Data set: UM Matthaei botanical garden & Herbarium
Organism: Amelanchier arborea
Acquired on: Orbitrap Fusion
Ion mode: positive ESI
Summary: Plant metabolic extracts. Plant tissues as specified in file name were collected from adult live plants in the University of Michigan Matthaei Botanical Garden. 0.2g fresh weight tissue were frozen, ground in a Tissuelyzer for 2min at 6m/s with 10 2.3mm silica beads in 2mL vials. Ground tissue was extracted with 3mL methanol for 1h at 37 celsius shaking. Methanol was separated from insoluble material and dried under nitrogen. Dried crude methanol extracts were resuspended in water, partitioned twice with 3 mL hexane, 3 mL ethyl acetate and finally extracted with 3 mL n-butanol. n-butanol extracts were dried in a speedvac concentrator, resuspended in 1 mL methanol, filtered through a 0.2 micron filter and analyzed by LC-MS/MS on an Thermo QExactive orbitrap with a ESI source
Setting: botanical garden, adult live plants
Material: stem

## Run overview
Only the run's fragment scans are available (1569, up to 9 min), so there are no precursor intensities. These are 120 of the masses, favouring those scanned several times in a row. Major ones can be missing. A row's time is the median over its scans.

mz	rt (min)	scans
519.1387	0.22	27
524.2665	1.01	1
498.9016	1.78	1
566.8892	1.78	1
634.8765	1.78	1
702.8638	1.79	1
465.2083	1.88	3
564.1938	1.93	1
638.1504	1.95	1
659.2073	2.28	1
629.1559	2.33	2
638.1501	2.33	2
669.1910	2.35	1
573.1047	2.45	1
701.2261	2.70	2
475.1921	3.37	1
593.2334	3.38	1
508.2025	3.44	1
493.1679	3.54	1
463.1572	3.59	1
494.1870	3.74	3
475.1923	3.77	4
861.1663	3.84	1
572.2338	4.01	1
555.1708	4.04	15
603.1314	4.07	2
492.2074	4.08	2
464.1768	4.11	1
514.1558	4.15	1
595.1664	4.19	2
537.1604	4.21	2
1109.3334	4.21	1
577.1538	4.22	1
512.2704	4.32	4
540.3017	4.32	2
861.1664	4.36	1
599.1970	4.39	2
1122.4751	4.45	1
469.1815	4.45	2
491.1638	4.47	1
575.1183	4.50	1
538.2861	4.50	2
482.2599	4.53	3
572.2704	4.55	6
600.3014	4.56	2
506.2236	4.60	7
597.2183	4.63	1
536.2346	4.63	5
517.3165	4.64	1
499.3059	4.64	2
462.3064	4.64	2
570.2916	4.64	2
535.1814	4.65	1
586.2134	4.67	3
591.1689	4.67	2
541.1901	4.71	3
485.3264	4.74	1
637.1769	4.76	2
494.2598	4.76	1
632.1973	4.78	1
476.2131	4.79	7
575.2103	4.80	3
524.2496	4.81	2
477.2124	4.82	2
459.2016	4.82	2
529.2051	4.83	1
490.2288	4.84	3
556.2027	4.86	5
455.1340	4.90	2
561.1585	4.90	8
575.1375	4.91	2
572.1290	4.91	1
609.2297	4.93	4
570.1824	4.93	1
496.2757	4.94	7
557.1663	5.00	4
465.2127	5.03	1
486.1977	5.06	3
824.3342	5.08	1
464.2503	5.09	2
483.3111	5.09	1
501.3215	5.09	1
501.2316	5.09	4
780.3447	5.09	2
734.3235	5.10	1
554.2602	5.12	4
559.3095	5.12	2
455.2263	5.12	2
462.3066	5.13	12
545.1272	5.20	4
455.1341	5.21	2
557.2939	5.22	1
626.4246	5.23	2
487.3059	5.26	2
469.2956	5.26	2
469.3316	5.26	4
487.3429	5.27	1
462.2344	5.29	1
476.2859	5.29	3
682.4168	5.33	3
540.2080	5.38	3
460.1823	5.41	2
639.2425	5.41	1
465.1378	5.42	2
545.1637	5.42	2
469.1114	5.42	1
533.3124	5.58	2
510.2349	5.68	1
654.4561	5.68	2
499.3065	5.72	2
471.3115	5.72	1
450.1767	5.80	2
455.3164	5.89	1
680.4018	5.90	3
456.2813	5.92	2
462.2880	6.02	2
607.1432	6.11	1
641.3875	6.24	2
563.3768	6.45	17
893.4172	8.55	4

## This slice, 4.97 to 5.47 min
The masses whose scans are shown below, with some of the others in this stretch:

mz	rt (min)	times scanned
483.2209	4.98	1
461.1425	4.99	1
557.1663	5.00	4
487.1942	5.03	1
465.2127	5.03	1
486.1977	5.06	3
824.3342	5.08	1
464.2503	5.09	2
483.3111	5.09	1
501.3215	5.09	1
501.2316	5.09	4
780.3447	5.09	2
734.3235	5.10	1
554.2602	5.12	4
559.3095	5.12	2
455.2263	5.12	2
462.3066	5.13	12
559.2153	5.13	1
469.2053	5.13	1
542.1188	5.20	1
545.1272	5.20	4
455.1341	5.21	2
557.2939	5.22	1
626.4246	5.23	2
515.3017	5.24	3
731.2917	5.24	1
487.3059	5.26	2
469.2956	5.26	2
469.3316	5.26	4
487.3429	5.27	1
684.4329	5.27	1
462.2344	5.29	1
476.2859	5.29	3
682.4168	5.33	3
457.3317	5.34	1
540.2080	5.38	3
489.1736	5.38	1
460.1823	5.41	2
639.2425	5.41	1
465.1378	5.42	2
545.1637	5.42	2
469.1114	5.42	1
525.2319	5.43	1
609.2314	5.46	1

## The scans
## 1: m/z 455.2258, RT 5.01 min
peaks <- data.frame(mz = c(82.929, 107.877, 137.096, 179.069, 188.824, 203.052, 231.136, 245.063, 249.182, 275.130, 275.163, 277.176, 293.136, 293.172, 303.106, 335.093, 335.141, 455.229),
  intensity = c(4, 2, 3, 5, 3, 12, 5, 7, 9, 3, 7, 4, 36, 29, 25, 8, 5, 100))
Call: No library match. No formula scored well. Precursor loses C6H10O5 to 293.172, C6H12O6 to 275.163.

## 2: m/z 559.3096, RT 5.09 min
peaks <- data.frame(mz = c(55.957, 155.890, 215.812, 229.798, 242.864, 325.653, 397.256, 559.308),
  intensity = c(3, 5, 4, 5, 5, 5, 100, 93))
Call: Tentative composition C26H48NaO11+. (p = 0.73).
Peak formulas, by exact mass:
  397.256 C20H38NaO6+
  559.308 precursor
Possible structures for C26H48O11 [M+Na]+ (probability):
  glas#24, CC(CCCCCCCCCCCC(=O)OC1OC(CO)C(O)C(O)C1O)OC1OC(C)C(O)CC1O: 18%
  COC1CC(CC(CO)C(CO)CC2CCC(OC3OC(CO)C(O)C(O)C3O)C(OC)C2)CCC1O: 3%
  something else: 79%

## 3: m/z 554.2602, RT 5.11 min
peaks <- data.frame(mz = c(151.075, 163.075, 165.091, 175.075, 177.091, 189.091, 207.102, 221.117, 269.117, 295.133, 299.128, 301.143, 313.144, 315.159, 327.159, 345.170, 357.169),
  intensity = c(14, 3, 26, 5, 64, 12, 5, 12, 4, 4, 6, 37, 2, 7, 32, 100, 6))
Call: Level 3: C27H36O11 | [M+NH4]+ | COc1ccc(C2Oc3c(OC)cc(CCCO)cc3C2COC2OC(CO)C(O)C(O)C2O)cc1OC or isomer.
Peak formulas, by exact mass:
  151.075 C9H11O2+
  163.075 C10H11O2+
  165.091 C10H13O2+
  175.075 C11H11O2+
  177.091 C11H13O2+
  189.091 C12H13O2+
  207.102 C12H15O3+
  269.117 C17H17O3+
  295.133 C19H19O3+
  299.128 C18H19O4+
  301.143 C18H21O4+
  315.159 C19H23O4+
  327.159 C20H23O4+
  345.170 C20H25O5+
  357.169 C21H25O5+

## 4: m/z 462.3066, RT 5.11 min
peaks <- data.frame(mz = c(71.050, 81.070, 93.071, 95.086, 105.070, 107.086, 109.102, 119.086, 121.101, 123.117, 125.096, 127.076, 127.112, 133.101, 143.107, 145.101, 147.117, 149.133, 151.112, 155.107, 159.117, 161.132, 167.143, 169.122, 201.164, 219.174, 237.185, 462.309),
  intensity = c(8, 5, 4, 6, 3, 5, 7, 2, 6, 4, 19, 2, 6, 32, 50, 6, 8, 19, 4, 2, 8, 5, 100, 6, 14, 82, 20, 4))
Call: Likely formula C23H40O8 ([M+NH4]+, ion C23H44NO8+). (p = 0.81).
Peak formulas, by exact mass:
  71.050 C4H7O+
  81.070 C6H9+
  95.086 C7H11+
  107.086 C8H11+
  109.102 C8H13+
  121.101 C9H13+
  125.096 C8H13O+
  127.112 C8H15O+
  133.101 C10H13+
  143.107 C8H15O2+
  145.101 C11H13+
  147.117 C11H15+
  149.133 C11H17+
  159.117 C12H15+
  161.132 C12H17+
  167.143 C11H19O+
  169.122 C10H17O2+
  201.164 C15H21+
  219.174 C15H23O+
  237.185 C15H25O2+
  462.309 precursor

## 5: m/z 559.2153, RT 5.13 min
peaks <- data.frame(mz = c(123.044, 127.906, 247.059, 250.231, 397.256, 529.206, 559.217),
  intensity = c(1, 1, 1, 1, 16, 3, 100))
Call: Comes out with scan 3, and together they fit one molecule, C27H36O11, as [M+NH4]+ there and [M+Na]+ here. Without that clue: Tentative composition C29H35O11+. This scan alone may not settle the call.

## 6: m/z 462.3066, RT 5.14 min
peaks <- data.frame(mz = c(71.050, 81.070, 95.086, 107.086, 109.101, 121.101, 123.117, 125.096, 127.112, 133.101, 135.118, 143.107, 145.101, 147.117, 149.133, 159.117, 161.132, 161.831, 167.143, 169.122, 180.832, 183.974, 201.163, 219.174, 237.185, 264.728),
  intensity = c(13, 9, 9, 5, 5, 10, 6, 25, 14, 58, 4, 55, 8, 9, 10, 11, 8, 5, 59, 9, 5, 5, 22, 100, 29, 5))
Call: Likely formula C23H40O8 ([M+NH4]+, ion C23H44NO8+). (p = 0.81).
Peak formulas, by exact mass:
  71.050 C4H7O+
  81.070 C6H9+
  95.086 C7H11+
  107.086 C8H11+
  109.101 C8H13+
  121.101 C9H13+
  123.117 C9H15+
  125.096 C8H13O+
  127.112 C8H15O+
  133.101 C10H13+
  143.107 C8H15O2+
  145.101 C11H13+
  147.117 C11H15+
  149.133 C11H17+
  159.117 C12H15+
  161.132 C12H17+
  167.143 C11H19O+
  169.122 C10H17O2+
  219.174 C15H23O+
  237.185 C15H25O2+

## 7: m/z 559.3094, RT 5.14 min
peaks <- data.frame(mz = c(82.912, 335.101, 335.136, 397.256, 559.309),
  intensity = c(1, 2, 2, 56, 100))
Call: Composition C26H48NaO11+; not identified further. (p = 0.93).
Peak formulas, by exact mass:
  397.256 C20H38NaO6+
  559.309 precursor
Possible structures for C26H48O11 [M+Na]+ (probability):
  glas#24, CC(CCCCCCCCCCCC(=O)OC1OC(CO)C(O)C(O)C1O)OC1OC(C)C(O)CC1O: 28%
  COC1CC(CC(CO)C(CO)CC2CCC(OC3OC(CO)C(O)C(O)C3O)C(OC)C2)CCC1O: 4%
  something else: 68%

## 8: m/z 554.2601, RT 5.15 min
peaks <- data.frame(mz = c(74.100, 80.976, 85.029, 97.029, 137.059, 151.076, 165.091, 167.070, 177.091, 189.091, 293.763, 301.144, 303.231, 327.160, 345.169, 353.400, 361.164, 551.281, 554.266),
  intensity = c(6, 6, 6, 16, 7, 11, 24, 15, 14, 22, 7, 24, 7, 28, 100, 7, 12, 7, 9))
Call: [M+NH4]+ of C27H36O11; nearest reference COc1ccc(C2Oc3c(OC)cc(CCCO)cc3C2COC2OC(CO)C(O)C(O)C2O)cc1OC, or a close isomer.
Peak formulas, by exact mass:
  85.029 C4H5O2+
  137.059 C8H9O2+
  151.076 C9H11O2+
  165.091 C10H13O2+
  177.091 C11H13O2+
  189.091 C12H13O2+
  301.144 C18H21O4+
  327.160 C20H23O4+
  345.169 C20H25O5+
  554.266 precursor

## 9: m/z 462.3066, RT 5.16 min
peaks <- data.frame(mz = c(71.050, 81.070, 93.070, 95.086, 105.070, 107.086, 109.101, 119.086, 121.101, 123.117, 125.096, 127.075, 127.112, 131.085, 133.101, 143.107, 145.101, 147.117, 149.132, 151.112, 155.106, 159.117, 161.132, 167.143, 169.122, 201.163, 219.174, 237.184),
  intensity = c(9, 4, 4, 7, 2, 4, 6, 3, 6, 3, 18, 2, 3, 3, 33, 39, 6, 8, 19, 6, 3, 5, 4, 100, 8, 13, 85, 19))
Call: Likely formula C23H40O8 ([M+NH4]+, ion C23H44NO8+). (p = 0.81).
Peak formulas, by exact mass:
  71.050 C4H7O+
  95.086 C7H11+
  107.086 C8H11+
  109.101 C8H13+
  121.101 C9H13+
  125.096 C8H13O+
  133.101 C10H13+
  143.107 C8H15O2+
  145.101 C11H13+
  147.117 C11H15+
  149.132 C11H17+
  151.112 C10H15O+
  159.117 C12H15+
  167.143 C11H19O+
  169.122 C10H17O2+
  201.163 C15H21+
  219.174 C15H23O+
  237.184 C15H25O2+

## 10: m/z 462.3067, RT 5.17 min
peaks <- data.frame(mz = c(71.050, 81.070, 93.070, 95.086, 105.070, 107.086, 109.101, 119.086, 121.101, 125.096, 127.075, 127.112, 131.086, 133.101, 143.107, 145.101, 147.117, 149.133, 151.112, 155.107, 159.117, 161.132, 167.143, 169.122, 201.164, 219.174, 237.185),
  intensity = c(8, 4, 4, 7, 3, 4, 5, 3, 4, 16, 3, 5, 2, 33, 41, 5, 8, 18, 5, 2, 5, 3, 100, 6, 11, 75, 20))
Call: Likely formula C23H40O8 ([M+NH4]+, ion C23H44NO8+). (p = 0.81).
Peak formulas, by exact mass:
  71.050 C4H7O+
  81.070 C6H9+
  95.086 C7H11+
  107.086 C8H11+
  109.101 C8H13+
  121.101 C9H13+
  125.096 C8H13O+
  127.112 C8H15O+
  133.101 C10H13+
  143.107 C8H15O2+
  145.101 C11H13+
  147.117 C11H15+
  149.133 C11H17+
  151.112 C10H15O+
  159.117 C12H15+
  167.143 C11H19O+
  169.122 C10H17O2+
  201.164 C15H21+
  219.174 C15H23O+
  237.185 C15H25O2+

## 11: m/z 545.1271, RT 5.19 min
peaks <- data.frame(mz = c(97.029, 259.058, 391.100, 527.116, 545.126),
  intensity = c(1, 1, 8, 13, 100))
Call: Likely formula C24H26O13 ([M+Na]+, ion C24H26NaO13+). (p = 0.84).
Peak formulas, by exact mass:
  97.029 C5H5O2+
  259.058 C12H12NaO5+
  391.100 C17H20NaO9+
  527.116 C24H24NaO12+
  545.126 precursor
Possible structures for C24H26O13 [M+Na]+ (probability):
  O=C(OCC1(O)COC(OC2C(Oc3ccc(O)c(C(=O)O)c3)OCC(O)C2O)C1O)c1ccccc1 (in silico): 14%
  something else: 86%

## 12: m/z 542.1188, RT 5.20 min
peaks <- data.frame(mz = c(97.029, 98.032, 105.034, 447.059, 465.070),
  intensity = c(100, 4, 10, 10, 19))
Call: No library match. Tentative formulas, best first: C28H20N3O9+ 0.08. By mass alone: 97.029 C5H5O2+.

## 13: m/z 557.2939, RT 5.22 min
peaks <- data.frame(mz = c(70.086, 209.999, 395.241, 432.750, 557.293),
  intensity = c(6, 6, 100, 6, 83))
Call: Likely formula C26H46O11 ([M+Na]+, ion C26H46NaO11+). This scan alone may not settle the call. (p = 0.74).
Peak formulas, by exact mass:
  395.241 C20H36NaO6+
  557.293 precursor

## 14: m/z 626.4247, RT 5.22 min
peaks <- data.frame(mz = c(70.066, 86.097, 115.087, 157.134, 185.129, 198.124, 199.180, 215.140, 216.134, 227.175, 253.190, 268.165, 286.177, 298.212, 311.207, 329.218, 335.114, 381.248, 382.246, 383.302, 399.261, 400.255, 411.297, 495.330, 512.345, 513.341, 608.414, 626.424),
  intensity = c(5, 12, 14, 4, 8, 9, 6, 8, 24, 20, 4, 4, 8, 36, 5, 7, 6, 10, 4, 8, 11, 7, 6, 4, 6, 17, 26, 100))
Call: Likely formula C30H55N7O7 ([M+H]+, ion C30H56N7O7+). (p = 0.94). Likely class: Carboxylic acids and derivatives.
Peak formulas, by exact mass:
  70.066 C4H8N+
  86.097 C5H12N+
  115.087 C5H11N2O+
  157.134 C8H17N2O+
  185.129 C9H17N2O2+
  198.124 C9H16N3O2+
  199.180 C11H23N2O+
  215.140 C10H19N2O3+
  216.134 C9H18N3O3+
  227.175 C12H23N2O2+
  253.190 C14H25N2O2+
  268.165 C13H22N3O3+
  298.212 C15H28N3O3+
  329.218 C15H29N4O4+
  382.246 C18H32N5O4+
  383.302 C20H39N4O3+
  399.261 C19H35N4O5+
  400.255 C18H34N5O5+
  411.297 C21H39N4O4+
  512.345 C25H46N5O6+
  513.341 C24H45N6O6+
  608.414 C30H54N7O6+
  626.424 precursor

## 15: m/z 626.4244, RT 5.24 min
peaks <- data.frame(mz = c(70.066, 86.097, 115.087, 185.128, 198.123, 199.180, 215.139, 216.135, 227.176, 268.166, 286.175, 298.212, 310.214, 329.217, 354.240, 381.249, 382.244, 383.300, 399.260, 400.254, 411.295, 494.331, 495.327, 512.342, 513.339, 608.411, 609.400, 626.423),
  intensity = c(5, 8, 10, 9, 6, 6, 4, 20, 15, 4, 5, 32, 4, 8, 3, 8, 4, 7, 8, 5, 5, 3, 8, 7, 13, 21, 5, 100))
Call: Likely formula C30H55N7O7 ([M+H]+, ion C30H56N7O7+). (p = 0.94). Likely class: Carboxylic acids and derivatives.
Peak formulas, by exact mass:
  70.066 C4H8N+
  86.097 C5H12N+
  115.087 C5H11N2O+
  185.128 C9H17N2O2+
  198.123 C9H16N3O2+
  199.180 C11H23N2O+
  215.139 C10H19N2O3+
  216.135 C9H18N3O3+
  227.176 C12H23N2O2+
  268.166 C13H22N3O3+
  298.212 C15H28N3O3+
  329.217 C13H27N7O3+•
  354.240 C18H32N3O4+
  381.249 C19H33N4O4+
  382.244 C18H32N5O4+
  399.260 C19H35N4O5+
  400.254 C18H34N5O5+
  494.331 C20H44N7O7+
  495.327 C24H43N6O5+
  512.342 C25H46N5O6+
  513.339 C24H45N6O6+
  608.411 C30H54N7O6+
  609.400 C30H53N6O7+
  626.423 precursor

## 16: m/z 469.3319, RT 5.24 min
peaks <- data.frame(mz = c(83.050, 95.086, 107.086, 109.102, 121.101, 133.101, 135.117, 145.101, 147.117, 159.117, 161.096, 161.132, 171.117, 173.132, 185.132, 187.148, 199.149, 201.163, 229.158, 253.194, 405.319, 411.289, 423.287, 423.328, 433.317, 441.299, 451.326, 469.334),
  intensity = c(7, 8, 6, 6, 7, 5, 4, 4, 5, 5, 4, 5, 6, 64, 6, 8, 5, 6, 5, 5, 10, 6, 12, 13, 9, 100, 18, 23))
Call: Composition C30H45O4+; not identified further. (p = 1.00).
Peak formulas, by exact mass:
  83.050 C5H7O+
  95.086 C7H11+
  107.086 C8H11+
  109.102 C8H13+
  121.101 C9H13+
  133.101 C10H13+
  135.117 C10H15+
  145.101 C11H13+
  147.117 C11H15+
  159.117 C12H15+
  161.096 C11H13O+
  161.132 C12H17+
  171.117 C13H15+
  173.132 C13H17+
  185.132 C14H17+
  187.148 C14H19+
  199.149 C15H19+
  201.163 C15H21+
  229.158 C16H21O+
  253.194 C19H25+
  411.289 C27H39O3+
  423.328 C29H43O2+
  441.299 C28H41O4+
  469.334 precursor

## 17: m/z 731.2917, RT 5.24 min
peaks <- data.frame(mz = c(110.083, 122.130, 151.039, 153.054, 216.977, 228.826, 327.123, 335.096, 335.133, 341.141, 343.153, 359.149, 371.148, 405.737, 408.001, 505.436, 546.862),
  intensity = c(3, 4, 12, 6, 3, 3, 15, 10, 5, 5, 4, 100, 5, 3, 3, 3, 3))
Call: Tentative composition C37H47O15+. (p = 0.53).
Peak formulas, by exact mass:
  151.039 C8H7O3+
  153.054 C8H9O3+
  327.123 C19H19O5+
  335.096 C13H19O10+
  335.133 C14H23O9+
  359.149 C20H23O6+
  371.148 C21H23O6+

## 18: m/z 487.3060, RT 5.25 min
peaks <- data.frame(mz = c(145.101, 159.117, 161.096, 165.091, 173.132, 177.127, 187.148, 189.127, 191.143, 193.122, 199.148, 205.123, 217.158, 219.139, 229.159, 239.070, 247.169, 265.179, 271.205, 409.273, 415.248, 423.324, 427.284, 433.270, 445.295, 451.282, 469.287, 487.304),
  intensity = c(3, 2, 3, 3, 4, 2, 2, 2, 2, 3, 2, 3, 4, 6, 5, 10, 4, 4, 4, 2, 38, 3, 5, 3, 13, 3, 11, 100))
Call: Tentative composition C29H43O6+. (p = 0.86).
Peak formulas, by exact mass:
  145.101 C11H13+
  159.117 C12H15+
  161.096 C11H13O+
  165.091 C10H13O2+
  173.132 C13H17+
  177.127 C12H17O+
  187.148 C14H19+
  189.127 C13H17O+
  191.143 C13H19O+
  193.122 C12H17O2+
  199.148 C15H19+
  205.123 C13H17O2+
  217.158 C15H21O+
  219.139 C14H19O2+
  229.159 C16H21O+
  239.070 C15H11O3+
  247.169 C16H23O2+
  265.179 C16H25O3+
  271.205 C19H27O+
  409.273 C27H37O3+
  415.248 C25H35O5+
  427.284 C27H39O4+
  445.295 C27H41O5+
  451.282 C29H39O4+
  487.304 precursor
Possible structures for C29H42O6 [M+H]+ (probability):
  CC(=O)OC1CCC2(C)C3=C(C(=O)CC2C1(C)C)C1(C)CCC(C(C)CCC(=O)O)C1(C)CC3=O: 37%
  CC(=O)OCC(C)(O)CCC1=C(C)C2C(CC3C4CCC5CC(=O)CCC5(C)C4CC(=O)C32C)O1: 9%
  CC(=O)OCC1(C)CCC2(OC3CC4C5CCC6CC(=O)CCC6(C)C5CC(=O)C4(C)C3C2C)O1: 9%
  something else: 45%

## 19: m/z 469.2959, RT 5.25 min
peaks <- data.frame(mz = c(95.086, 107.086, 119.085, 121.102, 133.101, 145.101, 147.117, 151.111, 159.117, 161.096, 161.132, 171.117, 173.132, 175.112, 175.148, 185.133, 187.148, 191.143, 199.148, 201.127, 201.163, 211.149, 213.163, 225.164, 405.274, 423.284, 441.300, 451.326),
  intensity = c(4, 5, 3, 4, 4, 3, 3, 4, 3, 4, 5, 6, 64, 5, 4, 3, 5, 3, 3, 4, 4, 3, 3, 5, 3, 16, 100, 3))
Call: Tentative composition C29H41O5+. (p = 0.70).
Peak formulas, by exact mass:
  107.086 C8H11+
  133.101 C10H13+
  161.132 C12H17+
  171.117 C13H15+
  173.132 C13H17+
  175.112 C12H15O+
  187.148 C14H19+
  225.164 C17H21+
  441.300 C28H41O4+

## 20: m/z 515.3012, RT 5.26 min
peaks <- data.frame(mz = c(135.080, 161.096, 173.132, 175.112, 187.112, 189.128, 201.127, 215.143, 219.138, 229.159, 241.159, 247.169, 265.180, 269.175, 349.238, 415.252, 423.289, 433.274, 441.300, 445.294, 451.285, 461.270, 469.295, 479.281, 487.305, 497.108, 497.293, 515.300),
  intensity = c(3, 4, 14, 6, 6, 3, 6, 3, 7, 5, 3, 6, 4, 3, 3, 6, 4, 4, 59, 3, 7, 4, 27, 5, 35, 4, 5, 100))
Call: Tentative composition C30H43O7+. (p = 0.65).
Peak formulas, by exact mass:
  135.080 C9H11O+
  161.096 C11H13O+
  173.132 C13H17+
  175.112 C12H15O+
  187.112 C13H15O+
  189.128 C13H17O+
  201.127 C14H17O+
  215.143 C15H19O+
  219.138 C14H19O2+
  229.159 C16H21O+
  241.159 C17H21O+
  247.169 C16H23O2+
  265.180 C16H25O3+
  269.175 C15H25O4+
  349.238 C21H33O4+
  423.289 C28H39O3+
  433.274 C29H37O3+
  441.300 C28H41O4+
  445.294 C27H41O5+
  451.285 C29H39O4+
  461.270 C30H37O4+
  469.295 C29H41O5+
  479.281 C30H39O5+
  487.305 C29H43O6+
  497.293 C30H41O6+
  515.300 precursor

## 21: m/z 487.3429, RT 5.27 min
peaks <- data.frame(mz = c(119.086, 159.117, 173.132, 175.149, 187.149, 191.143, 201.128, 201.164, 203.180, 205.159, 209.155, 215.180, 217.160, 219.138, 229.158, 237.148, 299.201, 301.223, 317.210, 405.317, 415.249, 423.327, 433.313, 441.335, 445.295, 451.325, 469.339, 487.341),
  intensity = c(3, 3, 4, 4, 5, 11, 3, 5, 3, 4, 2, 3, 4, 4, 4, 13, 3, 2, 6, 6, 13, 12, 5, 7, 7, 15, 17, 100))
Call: Likely formula C30H46O5 ([M+H]+, ion C30H47O5+). (p = 0.84). Likely class: Prenol lipids.
Peak formulas, by exact mass:
  119.086 C9H11+
  159.117 C12H15+
  173.132 C13H17+
  175.149 C13H19+
  187.149 C14H19+
  191.143 C13H19O+
  201.128 C14H17O+
  201.164 C15H21+
  203.180 C15H23+
  205.159 C14H21O+
  209.155 C13H21O2+
  215.180 C16H23+
  219.138 C14H19O2+
  229.158 C16H21O+
  237.148 C14H21O3+
  299.201 C20H27O2+
  317.210 C20H29O3+
  405.317 C29H41O+
  415.249 C25H35O5+
  423.327 C29H43O2+
  441.335 C29H45O3+
  445.295 C27H41O5+
  487.341 precursor
Possible structures for C30H46O5 [M+H]+ (probability):
  2alpha,19alpha-Dihydroxy-3-oxo-urs-12-en-28-oic acid, CC1CCC2(C(=O)O)CCC3(C)C(=CCC4C5(C)CC(O)C(=O)C(C)(C)C5CCC43C)C2C1(C)O: 6%
  CC1(C(=O)O)CCC2(C)CCC3(C)C(=CC(=O)C4C5(C)CC(O)C(O)C(C)(C)C5CCC43C)C2C1: 6%
  something else: 88%

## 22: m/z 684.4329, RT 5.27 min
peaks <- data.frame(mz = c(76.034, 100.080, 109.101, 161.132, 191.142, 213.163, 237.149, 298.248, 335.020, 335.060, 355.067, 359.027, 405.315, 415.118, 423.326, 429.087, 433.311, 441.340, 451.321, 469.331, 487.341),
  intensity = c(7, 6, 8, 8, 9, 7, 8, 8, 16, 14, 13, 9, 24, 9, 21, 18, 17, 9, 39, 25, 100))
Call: Likely formula C36H58O11 ([M+NH4]+, ion C36H62NO11+).

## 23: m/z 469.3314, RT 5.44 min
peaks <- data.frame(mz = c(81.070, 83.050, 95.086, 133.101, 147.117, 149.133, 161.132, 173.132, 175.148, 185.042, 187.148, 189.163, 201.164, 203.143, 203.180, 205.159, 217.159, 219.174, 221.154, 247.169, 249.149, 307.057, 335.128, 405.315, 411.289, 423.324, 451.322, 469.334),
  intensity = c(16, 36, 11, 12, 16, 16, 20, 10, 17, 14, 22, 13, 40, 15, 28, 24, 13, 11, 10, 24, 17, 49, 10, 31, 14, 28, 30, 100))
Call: Appears at about the same time as scan 21, and together they fit one molecule, C30H46O5, as [M+H]+ there and [M+H-H2O]+ here. That would make the ion C30H45O4+.
Peak formulas, by exact mass:
  81.070 C6H9+
  83.050 C5H7O+
  95.086 C7H11+
  133.101 C10H13+
  147.117 C11H15+
  149.133 C11H17+
  161.132 C12H17+
  173.132 C13H17+
  175.148 C13H19+
  187.148 C14H19+
  189.163 C14H21+
  201.164 C15H21+
  203.143 C14H19O+
  203.180 C15H23+
  205.159 C14H21O+
  217.159 C15H21O+
  219.174 C15H23O+
  221.154 C14H21O2+
  247.169 C16H23O2+
  249.149 C15H21O3+
  405.315 C29H41O+
  411.289 C27H39O3+
  423.324 C29H43O2+
  451.322 C30H43O3+
  469.334 precursor

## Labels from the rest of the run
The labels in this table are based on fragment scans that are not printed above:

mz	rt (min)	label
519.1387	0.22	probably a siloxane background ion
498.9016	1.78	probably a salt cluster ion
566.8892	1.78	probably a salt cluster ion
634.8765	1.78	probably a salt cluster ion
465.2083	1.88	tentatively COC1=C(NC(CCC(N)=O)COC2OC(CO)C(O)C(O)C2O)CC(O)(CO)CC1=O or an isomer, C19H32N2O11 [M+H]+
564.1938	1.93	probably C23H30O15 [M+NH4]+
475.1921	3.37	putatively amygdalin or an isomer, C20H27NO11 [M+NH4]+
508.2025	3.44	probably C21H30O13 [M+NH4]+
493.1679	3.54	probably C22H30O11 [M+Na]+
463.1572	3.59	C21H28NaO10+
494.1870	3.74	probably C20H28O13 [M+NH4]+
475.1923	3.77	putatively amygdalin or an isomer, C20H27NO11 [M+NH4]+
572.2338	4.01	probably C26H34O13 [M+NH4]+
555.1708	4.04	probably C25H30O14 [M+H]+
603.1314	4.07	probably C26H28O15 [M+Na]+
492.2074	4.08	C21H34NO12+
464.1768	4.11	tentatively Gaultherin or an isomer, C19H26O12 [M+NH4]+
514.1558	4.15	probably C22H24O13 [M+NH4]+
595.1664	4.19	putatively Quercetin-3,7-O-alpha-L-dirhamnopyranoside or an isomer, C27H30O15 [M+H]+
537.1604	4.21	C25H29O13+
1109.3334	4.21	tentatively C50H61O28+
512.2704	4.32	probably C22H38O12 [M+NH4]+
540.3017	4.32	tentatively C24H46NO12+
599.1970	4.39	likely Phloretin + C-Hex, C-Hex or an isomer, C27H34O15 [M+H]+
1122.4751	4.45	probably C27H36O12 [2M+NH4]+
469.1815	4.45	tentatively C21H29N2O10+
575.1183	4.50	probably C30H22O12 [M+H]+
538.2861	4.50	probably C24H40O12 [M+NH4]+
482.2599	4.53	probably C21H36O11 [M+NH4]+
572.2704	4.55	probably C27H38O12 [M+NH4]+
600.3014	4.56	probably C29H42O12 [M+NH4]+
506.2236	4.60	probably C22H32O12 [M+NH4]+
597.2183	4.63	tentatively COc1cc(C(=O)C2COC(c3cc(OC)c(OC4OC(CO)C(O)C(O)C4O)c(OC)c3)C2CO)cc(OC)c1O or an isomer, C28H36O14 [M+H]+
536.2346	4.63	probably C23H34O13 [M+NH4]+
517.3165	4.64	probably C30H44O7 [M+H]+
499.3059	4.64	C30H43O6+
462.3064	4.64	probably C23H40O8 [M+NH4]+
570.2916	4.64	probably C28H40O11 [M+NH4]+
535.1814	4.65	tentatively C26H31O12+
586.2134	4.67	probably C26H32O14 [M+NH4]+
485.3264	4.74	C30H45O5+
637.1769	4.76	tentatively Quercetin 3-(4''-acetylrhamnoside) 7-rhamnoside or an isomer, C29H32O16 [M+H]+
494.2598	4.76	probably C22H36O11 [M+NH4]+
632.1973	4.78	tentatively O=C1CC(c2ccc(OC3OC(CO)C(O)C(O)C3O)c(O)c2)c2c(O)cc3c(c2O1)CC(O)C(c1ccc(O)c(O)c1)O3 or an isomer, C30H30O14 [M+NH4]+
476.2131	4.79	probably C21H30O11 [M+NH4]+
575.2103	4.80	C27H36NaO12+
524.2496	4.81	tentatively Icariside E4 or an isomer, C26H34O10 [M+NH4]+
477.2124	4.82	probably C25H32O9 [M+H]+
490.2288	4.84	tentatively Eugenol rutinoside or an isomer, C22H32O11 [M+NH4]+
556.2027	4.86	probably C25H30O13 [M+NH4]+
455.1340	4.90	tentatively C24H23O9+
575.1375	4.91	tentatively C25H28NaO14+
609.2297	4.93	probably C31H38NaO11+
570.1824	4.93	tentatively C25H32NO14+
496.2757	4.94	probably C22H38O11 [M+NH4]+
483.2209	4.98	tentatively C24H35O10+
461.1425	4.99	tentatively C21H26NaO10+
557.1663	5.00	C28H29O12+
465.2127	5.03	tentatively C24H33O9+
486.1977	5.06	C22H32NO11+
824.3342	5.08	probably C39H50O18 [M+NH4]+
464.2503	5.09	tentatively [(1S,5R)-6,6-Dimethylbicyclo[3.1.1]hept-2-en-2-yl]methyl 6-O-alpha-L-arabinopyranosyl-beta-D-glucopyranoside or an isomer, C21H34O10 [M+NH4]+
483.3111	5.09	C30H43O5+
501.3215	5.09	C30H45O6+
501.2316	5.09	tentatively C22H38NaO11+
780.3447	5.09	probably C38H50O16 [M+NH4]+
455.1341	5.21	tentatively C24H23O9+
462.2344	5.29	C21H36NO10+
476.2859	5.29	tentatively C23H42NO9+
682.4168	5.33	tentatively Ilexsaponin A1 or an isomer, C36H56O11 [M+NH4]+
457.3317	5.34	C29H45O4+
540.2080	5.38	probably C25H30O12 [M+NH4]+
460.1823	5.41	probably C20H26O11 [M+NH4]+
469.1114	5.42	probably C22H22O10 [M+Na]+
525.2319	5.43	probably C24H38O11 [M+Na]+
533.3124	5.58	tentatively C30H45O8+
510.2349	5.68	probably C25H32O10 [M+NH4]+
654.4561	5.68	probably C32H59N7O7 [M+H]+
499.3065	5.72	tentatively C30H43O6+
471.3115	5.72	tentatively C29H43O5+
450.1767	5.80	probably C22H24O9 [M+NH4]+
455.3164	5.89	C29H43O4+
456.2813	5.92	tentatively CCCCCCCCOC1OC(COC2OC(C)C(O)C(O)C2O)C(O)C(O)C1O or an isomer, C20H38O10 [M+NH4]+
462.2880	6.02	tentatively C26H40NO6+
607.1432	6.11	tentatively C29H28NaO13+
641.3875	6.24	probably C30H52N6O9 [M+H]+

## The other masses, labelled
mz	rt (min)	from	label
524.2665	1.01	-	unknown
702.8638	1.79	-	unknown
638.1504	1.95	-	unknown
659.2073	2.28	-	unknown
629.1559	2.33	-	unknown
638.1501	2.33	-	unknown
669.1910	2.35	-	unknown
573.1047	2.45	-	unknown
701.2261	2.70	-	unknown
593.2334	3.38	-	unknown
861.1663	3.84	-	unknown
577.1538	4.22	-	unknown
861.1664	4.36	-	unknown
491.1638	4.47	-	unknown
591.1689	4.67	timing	probably [M+Na]+ of the molecule that gives 586.2134 (C26H32O14)
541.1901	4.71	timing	probably [M+Na]+ of the molecule that gives 536.2346 (C23H34O13)
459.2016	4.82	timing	probably [M+H-H2O]+ of the molecule that gives 477.2124 (C25H32O9)
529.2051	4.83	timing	probably [M+Na]+ of the molecule that gives 524.2496 (tentatively Icariside E4 or an isomer)
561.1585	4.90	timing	probably [M+Na]+ of the molecule that gives 556.2027 (C25H30O13)
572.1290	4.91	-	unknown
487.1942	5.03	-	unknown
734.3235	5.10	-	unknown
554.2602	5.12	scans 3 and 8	tentatively COc1ccc(C2Oc3c(OC)cc(CCCO)cc3C2COC2OC(CO)C(O)C(O)C2O)cc1OC or an isomer, C27H36O11 [M+NH4]+
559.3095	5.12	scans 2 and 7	tentatively C26H48NaO11+
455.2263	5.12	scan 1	unknown
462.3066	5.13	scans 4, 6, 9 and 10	probably C23H40O8 [M+NH4]+
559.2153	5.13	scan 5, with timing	tentatively C29H35O11+, though it may just be [M+Na]+ of the molecule that gives 554.2602 (C27H36O11)
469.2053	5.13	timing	probably [M+Na]+ of the molecule that gives 464.2503 (C21H34O10)
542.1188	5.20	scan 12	unknown
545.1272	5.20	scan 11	probably C24H26O13 [M+Na]+
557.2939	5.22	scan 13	probably C26H46O11 [M+Na]+
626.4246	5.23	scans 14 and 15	probably C30H55N7O7 [M+H]+
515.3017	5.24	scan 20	tentatively C30H43O7+
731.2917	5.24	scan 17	tentatively C37H47O15+
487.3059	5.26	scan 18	tentatively C29H43O6+
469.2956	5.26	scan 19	tentatively C29H41O5+
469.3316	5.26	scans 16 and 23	C30H45O4+
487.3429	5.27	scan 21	probably C30H46O5 [M+H]+
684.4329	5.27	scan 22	probably C36H58O11 [M+NH4]+
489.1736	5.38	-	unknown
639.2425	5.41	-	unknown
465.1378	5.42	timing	probably [M+Na]+ of the molecule that gives 460.1823 (C20H26O11)
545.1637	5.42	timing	probably [M+Na]+ of the molecule that gives 540.2080 (C25H30O12)
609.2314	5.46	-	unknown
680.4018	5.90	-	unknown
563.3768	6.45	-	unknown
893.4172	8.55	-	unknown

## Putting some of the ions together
- At 4.63 min, 2 masses probably come from one molecule, C23H34O13: 536.2346 [M+NH4]+ and 541.1901 [M+Na]+.
- At 4.67 min, 2 masses probably come from one molecule, C26H32O14: 586.2134 [M+NH4]+ and 591.1689 [M+Na]+.
- At 4.81 min, 2 masses probably come from one molecule, tentatively Icariside E4 or an isomer (C26H34O10): 524.2496 [M+NH4]+ and 529.2051 [M+Na]+.
- At 4.82 min, 2 masses probably come from one molecule, C25H32O9: 477.2124 [M+H]+ and 459.2016 [M+H-H2O]+.
- At 4.86 min, 2 masses probably come from one molecule, C25H30O13: 556.2027 [M+NH4]+ and 561.1585 [M+Na]+.
- At 5.09 min, 2 masses probably come from one molecule, tentatively [(1S,5R)-6,6-Dimethylbicyclo[3.1.1]hept-2-en-2-yl]methyl 6-O-alpha-L-arabinopyranosyl-beta-D-glucopyranoside or an isomer (C21H34O10): 464.2503 [M+NH4]+ and 469.2053 [M+Na]+.
- At 5.38 min, 2 masses probably come from one molecule, C25H30O12: 540.2080 [M+NH4]+ and 545.1637 [M+Na]+.
- At 5.41 min, 2 masses probably come from one molecule, C20H26O11: 460.1823 [M+NH4]+ and 465.1378 [M+Na]+.